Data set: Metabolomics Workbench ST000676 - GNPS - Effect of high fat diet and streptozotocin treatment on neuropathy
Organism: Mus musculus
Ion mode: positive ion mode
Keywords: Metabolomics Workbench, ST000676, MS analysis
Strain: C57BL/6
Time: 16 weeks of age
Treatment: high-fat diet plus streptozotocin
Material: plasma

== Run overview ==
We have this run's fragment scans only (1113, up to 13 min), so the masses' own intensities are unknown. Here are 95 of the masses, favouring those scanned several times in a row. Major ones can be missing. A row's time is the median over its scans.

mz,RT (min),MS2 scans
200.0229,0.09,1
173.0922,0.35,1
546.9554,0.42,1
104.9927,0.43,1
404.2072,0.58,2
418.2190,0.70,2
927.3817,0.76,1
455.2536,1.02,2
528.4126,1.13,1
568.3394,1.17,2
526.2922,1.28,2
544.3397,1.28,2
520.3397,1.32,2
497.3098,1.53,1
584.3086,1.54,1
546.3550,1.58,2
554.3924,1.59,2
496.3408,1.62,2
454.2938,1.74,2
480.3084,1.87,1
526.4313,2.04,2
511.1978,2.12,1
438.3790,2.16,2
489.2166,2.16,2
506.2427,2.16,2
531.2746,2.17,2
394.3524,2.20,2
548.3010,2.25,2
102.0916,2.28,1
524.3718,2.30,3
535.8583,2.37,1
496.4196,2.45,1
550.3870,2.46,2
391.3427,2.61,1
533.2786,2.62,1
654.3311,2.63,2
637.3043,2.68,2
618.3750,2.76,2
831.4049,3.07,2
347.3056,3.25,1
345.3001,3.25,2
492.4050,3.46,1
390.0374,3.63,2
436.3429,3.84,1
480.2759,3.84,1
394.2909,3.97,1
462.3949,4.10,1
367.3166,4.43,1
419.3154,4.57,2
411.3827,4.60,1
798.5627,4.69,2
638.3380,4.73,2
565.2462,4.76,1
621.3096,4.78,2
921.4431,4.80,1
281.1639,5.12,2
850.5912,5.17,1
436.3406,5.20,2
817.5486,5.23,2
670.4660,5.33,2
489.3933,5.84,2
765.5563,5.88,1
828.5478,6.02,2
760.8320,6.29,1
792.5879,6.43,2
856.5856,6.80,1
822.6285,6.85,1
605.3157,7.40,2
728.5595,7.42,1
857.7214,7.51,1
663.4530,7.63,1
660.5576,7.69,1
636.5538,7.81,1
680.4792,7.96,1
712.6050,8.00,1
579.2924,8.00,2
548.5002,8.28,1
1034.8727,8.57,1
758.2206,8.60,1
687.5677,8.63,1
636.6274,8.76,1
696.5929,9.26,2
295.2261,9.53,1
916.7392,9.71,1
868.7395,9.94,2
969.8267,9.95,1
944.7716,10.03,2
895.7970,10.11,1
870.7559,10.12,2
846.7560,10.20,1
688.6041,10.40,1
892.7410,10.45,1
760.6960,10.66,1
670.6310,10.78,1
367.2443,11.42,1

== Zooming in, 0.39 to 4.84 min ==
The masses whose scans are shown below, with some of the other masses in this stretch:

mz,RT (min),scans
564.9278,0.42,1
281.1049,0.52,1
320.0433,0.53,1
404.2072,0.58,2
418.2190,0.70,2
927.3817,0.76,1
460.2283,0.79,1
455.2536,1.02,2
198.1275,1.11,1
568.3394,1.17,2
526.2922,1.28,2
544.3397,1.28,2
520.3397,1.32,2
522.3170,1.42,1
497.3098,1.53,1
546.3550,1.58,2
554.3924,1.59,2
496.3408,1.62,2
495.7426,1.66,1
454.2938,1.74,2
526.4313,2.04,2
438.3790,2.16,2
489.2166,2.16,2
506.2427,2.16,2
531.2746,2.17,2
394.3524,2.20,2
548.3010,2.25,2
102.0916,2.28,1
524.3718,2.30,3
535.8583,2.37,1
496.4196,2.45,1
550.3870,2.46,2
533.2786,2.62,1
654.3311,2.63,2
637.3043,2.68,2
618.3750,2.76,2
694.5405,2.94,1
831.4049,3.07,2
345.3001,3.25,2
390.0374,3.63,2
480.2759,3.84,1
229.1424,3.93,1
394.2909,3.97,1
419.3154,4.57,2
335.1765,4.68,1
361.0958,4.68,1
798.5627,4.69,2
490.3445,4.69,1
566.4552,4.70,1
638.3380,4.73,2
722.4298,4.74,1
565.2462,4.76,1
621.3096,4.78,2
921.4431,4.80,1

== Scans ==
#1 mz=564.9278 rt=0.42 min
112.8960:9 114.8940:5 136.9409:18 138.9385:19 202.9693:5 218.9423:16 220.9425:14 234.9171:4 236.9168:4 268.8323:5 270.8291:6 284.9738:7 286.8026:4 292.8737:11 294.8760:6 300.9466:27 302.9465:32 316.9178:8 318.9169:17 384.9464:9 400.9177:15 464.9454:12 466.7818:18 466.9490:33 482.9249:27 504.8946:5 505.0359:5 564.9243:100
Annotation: Likely inorganic or metal-containing ion.

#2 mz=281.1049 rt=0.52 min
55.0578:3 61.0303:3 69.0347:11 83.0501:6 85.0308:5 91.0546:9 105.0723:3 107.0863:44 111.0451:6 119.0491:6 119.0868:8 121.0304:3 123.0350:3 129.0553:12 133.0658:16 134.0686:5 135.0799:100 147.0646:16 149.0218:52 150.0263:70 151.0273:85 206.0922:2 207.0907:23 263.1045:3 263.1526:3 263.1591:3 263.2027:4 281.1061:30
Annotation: Small ions: 129.0553 C6H9O3+, 107.0863 C8H11+, 91.0546 C7H7+, 83.0501 C5H7O+.

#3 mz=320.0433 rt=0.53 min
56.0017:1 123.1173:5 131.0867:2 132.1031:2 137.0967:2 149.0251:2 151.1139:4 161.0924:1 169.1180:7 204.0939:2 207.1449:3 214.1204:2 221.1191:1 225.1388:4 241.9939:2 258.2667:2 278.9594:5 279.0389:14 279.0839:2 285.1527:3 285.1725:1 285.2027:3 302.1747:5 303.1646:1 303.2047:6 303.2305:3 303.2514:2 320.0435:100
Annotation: Small ions: 137.0967 C9H13O+.

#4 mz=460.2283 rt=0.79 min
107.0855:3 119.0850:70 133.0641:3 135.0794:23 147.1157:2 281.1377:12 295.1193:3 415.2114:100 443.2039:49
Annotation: Small ions: 119.0850 C9H11+. Formula candidates: C18H39NO10P+ 0.44; C23H35NNaO7+ 0.43.

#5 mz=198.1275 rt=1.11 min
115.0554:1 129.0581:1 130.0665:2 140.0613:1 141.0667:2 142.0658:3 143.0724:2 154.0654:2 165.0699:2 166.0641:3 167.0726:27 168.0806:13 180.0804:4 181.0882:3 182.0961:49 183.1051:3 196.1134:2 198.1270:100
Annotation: Assigned product ions: 182.0961 C13H12N+, 168.0806 C12H10N+, 154.0654 C11H8N+, 142.0658 C10H8N+. Ion formula C14H16N+; adduct and structure open.

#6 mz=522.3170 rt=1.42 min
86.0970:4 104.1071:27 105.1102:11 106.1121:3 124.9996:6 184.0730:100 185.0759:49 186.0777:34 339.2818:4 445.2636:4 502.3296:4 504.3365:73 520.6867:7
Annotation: Fragments: 184.0730 C5H15NO4P+, 124.9996 C2H6O4P+, 104.1071 C5H14NO+, 86.0970 C5H12N+. Likely formula C25H48NO8P ([M+H]+, ion C25H49NO8P+).

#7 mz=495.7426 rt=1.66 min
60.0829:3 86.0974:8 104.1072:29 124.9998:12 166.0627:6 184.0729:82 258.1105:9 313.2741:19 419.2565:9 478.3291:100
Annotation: Small ions: 104.1072 C5H14NO+, 86.0974 C5H12N+. Commonly read as 104.1072 (choline), though other structures fit.

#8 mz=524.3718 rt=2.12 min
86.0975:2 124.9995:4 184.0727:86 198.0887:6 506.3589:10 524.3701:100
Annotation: Fragment formulas: 506.3589 C26H53NO6P+, 198.0887 C6H17NO4P+, 184.0727 C5H15NO4P+, 124.9995 C2H6O4P+. Ion formula C26H55NO7P+; adduct and structure open. Class: Glycerophospholipids.

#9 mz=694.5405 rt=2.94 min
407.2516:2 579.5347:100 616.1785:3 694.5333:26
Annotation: Best ion formula, uncertain: C37H77NO8P+. This scan alone may not settle the call.

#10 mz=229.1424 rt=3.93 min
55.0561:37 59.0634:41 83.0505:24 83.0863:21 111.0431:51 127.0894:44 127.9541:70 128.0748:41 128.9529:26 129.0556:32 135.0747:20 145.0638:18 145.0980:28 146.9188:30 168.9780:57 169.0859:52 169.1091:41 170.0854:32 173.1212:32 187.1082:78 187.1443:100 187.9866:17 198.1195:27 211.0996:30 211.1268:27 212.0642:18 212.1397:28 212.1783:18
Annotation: Best ion formula, uncertain: C12H21O4+. This spectrum alone may not be enough to confirm it.

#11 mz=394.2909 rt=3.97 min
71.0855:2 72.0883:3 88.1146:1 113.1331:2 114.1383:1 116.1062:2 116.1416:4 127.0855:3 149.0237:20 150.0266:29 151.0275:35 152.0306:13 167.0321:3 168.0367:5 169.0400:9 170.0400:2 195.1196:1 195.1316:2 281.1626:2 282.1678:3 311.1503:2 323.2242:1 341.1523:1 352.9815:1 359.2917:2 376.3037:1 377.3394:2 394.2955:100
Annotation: Small ions: 113.1331 C8H17+, 71.0855 C5H11+.

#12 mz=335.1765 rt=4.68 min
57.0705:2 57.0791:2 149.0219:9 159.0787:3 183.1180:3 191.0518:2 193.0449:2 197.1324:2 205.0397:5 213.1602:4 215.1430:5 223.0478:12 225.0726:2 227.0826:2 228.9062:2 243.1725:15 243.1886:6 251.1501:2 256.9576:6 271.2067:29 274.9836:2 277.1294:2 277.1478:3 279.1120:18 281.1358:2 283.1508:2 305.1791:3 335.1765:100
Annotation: Precursor loses C4H8 to 279.1120. Small ions: 57.0705 C4H9+.

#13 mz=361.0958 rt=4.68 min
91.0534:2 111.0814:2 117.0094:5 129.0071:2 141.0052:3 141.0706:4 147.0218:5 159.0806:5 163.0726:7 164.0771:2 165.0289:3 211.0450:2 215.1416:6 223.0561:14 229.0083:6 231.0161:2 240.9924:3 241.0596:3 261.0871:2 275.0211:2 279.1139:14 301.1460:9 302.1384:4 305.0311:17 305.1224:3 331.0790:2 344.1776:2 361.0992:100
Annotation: Precursor loses C4H8 to 305.0311. Small ions: 141.0706 C11H9+, 111.0814 C7H11O+.

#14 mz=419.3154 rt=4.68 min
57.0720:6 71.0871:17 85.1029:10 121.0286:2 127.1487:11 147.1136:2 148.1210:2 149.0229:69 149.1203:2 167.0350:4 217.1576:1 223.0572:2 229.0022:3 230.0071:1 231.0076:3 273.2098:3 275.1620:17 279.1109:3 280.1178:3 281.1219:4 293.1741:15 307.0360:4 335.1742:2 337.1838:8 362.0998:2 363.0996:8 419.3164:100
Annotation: Likely formula C26H42O4 ([M+H]+, ion C26H43O4+). This scan alone may not settle the call.
Chance of each structure for C26H42O4 [M+H]+:
bis(4,5-dimethylheptyl) benzene-1,2-dicarboxylate, CCC(C)C(C)CCCOC(=O)c1ccccc1C(=O)OCCCC(C)C(C)CC: 4%
bis(3,4,4-trimethylhexyl) benzene-1,2-dicarboxylate, CCC(C)(C)C(C)CCOC(=O)c1ccccc1C(=O)OCCC(C)C(C)(C)CC: 4%
Bis(3,5,5-trimethylhexyl) phthalate, CC(CCOC(=O)c1ccccc1C(=O)OCCC(C)CC(C)(C)C)CC(C)(C)C: 3%
other: 89%

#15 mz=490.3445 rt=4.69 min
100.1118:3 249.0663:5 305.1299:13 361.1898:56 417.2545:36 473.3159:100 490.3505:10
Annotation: Precursor loses NH3 to 473.3159. Assigned ions: 473.3159 C29H46O3P+, 417.2545 C25H38O3P+, 361.1898 C21H30O3P+, 305.1299 C17H22O3P+, 249.0663 C13H14O3P+. Best ion formula, uncertain: C29H49NO3P+. Class: Benzene and substituted derivatives.

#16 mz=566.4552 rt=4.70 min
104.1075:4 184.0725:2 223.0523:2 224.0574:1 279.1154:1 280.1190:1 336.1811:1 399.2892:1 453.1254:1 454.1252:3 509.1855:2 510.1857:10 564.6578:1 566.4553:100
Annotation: Fragments: 399.2892 C19H44O6P+, 184.0725 C5H15NO4P+, 104.1075 C5H14NO+. Best ion formula, uncertain: C30H65NO6P+.

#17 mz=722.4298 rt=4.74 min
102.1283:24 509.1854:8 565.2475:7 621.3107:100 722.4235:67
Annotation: Small ions: 102.1283 C6H16N+. Formula candidates: C35H64NO14+ 0.15.

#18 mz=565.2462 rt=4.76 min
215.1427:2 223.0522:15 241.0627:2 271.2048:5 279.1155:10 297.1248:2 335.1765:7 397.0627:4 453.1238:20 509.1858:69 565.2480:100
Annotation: Peaks explained: 509.1858 C25H35O7P2+, 453.1238 C21H27O7P2+, 271.2048 C19H27O+. Best ion formula, uncertain: C29H43O7P2+.

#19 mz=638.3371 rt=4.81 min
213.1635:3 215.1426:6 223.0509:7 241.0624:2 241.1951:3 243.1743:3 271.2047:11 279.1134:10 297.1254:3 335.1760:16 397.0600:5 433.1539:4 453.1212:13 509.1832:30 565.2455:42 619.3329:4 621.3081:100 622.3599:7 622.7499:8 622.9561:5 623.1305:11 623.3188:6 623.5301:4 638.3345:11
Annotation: Precursor loses NH3 to 621.3081. Fragments: 621.3081 C33H51O7P2+, 565.2455 C29H43O7P2+, 509.1832 C25H35O7P2+, 453.1212 C21H27O7P2+, 271.2047 C19H27O+, 223.0509 C11H12O3P+. Best ion formula, uncertain: C33H54NO7P2+.
Chance of each structure for C33H50O7P2 [M+NH4]+:
CC(C)(C)c1ccc(OP2OCC3(CO2)COP(=O)(Oc2ccc(C(C)(C)C)cc2C(C)(C)C)OC3)c(C(C)(C)C)c1: 39%
other: 61%

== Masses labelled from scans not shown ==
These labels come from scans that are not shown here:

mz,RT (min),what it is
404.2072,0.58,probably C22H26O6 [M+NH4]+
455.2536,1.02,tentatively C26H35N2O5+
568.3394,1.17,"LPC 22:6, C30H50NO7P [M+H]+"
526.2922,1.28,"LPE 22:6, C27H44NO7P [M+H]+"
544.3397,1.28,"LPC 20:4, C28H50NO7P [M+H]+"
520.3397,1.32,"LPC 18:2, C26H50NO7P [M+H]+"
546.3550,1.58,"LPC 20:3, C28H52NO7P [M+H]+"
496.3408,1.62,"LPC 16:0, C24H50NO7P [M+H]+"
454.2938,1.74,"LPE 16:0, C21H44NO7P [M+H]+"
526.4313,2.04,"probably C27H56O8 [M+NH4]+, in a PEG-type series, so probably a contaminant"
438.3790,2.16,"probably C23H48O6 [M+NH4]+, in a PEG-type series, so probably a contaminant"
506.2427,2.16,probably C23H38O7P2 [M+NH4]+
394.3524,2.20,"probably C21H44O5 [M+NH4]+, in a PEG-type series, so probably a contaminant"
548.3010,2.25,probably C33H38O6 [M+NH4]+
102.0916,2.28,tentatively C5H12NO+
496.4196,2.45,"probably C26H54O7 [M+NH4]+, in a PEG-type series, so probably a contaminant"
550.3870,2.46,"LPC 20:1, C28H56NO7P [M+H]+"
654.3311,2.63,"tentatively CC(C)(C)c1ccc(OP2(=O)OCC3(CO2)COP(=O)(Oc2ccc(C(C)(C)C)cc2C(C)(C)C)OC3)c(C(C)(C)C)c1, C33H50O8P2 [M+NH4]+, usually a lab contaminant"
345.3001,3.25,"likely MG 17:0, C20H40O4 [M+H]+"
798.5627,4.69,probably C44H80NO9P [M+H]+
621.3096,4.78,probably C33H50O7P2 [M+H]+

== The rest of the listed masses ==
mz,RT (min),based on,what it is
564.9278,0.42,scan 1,probably an inorganic or metal-containing ion
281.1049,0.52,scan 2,unassigned
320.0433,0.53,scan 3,unassigned
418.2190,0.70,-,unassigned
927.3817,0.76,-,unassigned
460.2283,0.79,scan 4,unassigned
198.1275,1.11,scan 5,C14H16N+
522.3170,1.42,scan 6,probably C25H48NO8P [M+H]+
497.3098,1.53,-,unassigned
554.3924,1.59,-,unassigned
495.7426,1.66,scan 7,unassigned
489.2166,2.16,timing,probably [M+H]+ of the molecule that gives 506.2427 (C23H38O7P2)
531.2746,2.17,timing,probably [M+H]+ of the molecule that gives 548.3010 (C33H38O6)
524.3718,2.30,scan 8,C26H55NO7P+
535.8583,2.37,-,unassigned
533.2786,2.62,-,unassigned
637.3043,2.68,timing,"probably [M+H]+ of the molecule that gives 654.3311 (C33H50O8P2), usually a lab contaminant"
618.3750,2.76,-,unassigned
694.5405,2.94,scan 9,tentatively C37H77NO8P+
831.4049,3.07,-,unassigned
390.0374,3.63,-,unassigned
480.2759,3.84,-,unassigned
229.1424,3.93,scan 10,tentatively C12H21O4+
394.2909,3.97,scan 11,unassigned
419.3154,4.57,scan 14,probably C26H42O4 [M+H]+
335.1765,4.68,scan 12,unassigned
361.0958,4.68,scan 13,unassigned
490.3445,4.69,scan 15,tentatively C29H49NO3P+
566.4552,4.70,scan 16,tentatively C30H65NO6P+
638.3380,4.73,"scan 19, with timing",probably [M+NH4]+ of the molecule that gives 621.3096 (C33H50O7P2)
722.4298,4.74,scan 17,unassigned
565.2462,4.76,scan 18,tentatively C29H43O7P2+
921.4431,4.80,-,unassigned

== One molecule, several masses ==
- At 2.16 min, 2 masses probably come from one molecule, C23H38O7P2: 506.2427 [M+NH4]+ and 489.2166 [M+H]+.
- At 2.25 min, 2 masses probably come from one molecule, C33H38O6: 548.3010 [M+NH4]+ and 531.2746 [M+H]+.
- At 2.63 min, 2 masses probably come from one molecule, tentatively CC(C)(C)c1ccc(OP2(=O)OCC3(CO2)COP(=O)(Oc2ccc(C(C)(C)C)cc2C(C)(C)C)OC3)c(C(C)(C)C)c1 (C33H50O8P2), usually a lab contaminant: 654.3311 [M+NH4]+ and 637.3043 [M+H]+.
- At 4.78 min, 2 masses probably come from one molecule, C33H50O7P2: 621.3096 [M+H]+ and 638.3380 [M+NH4]+.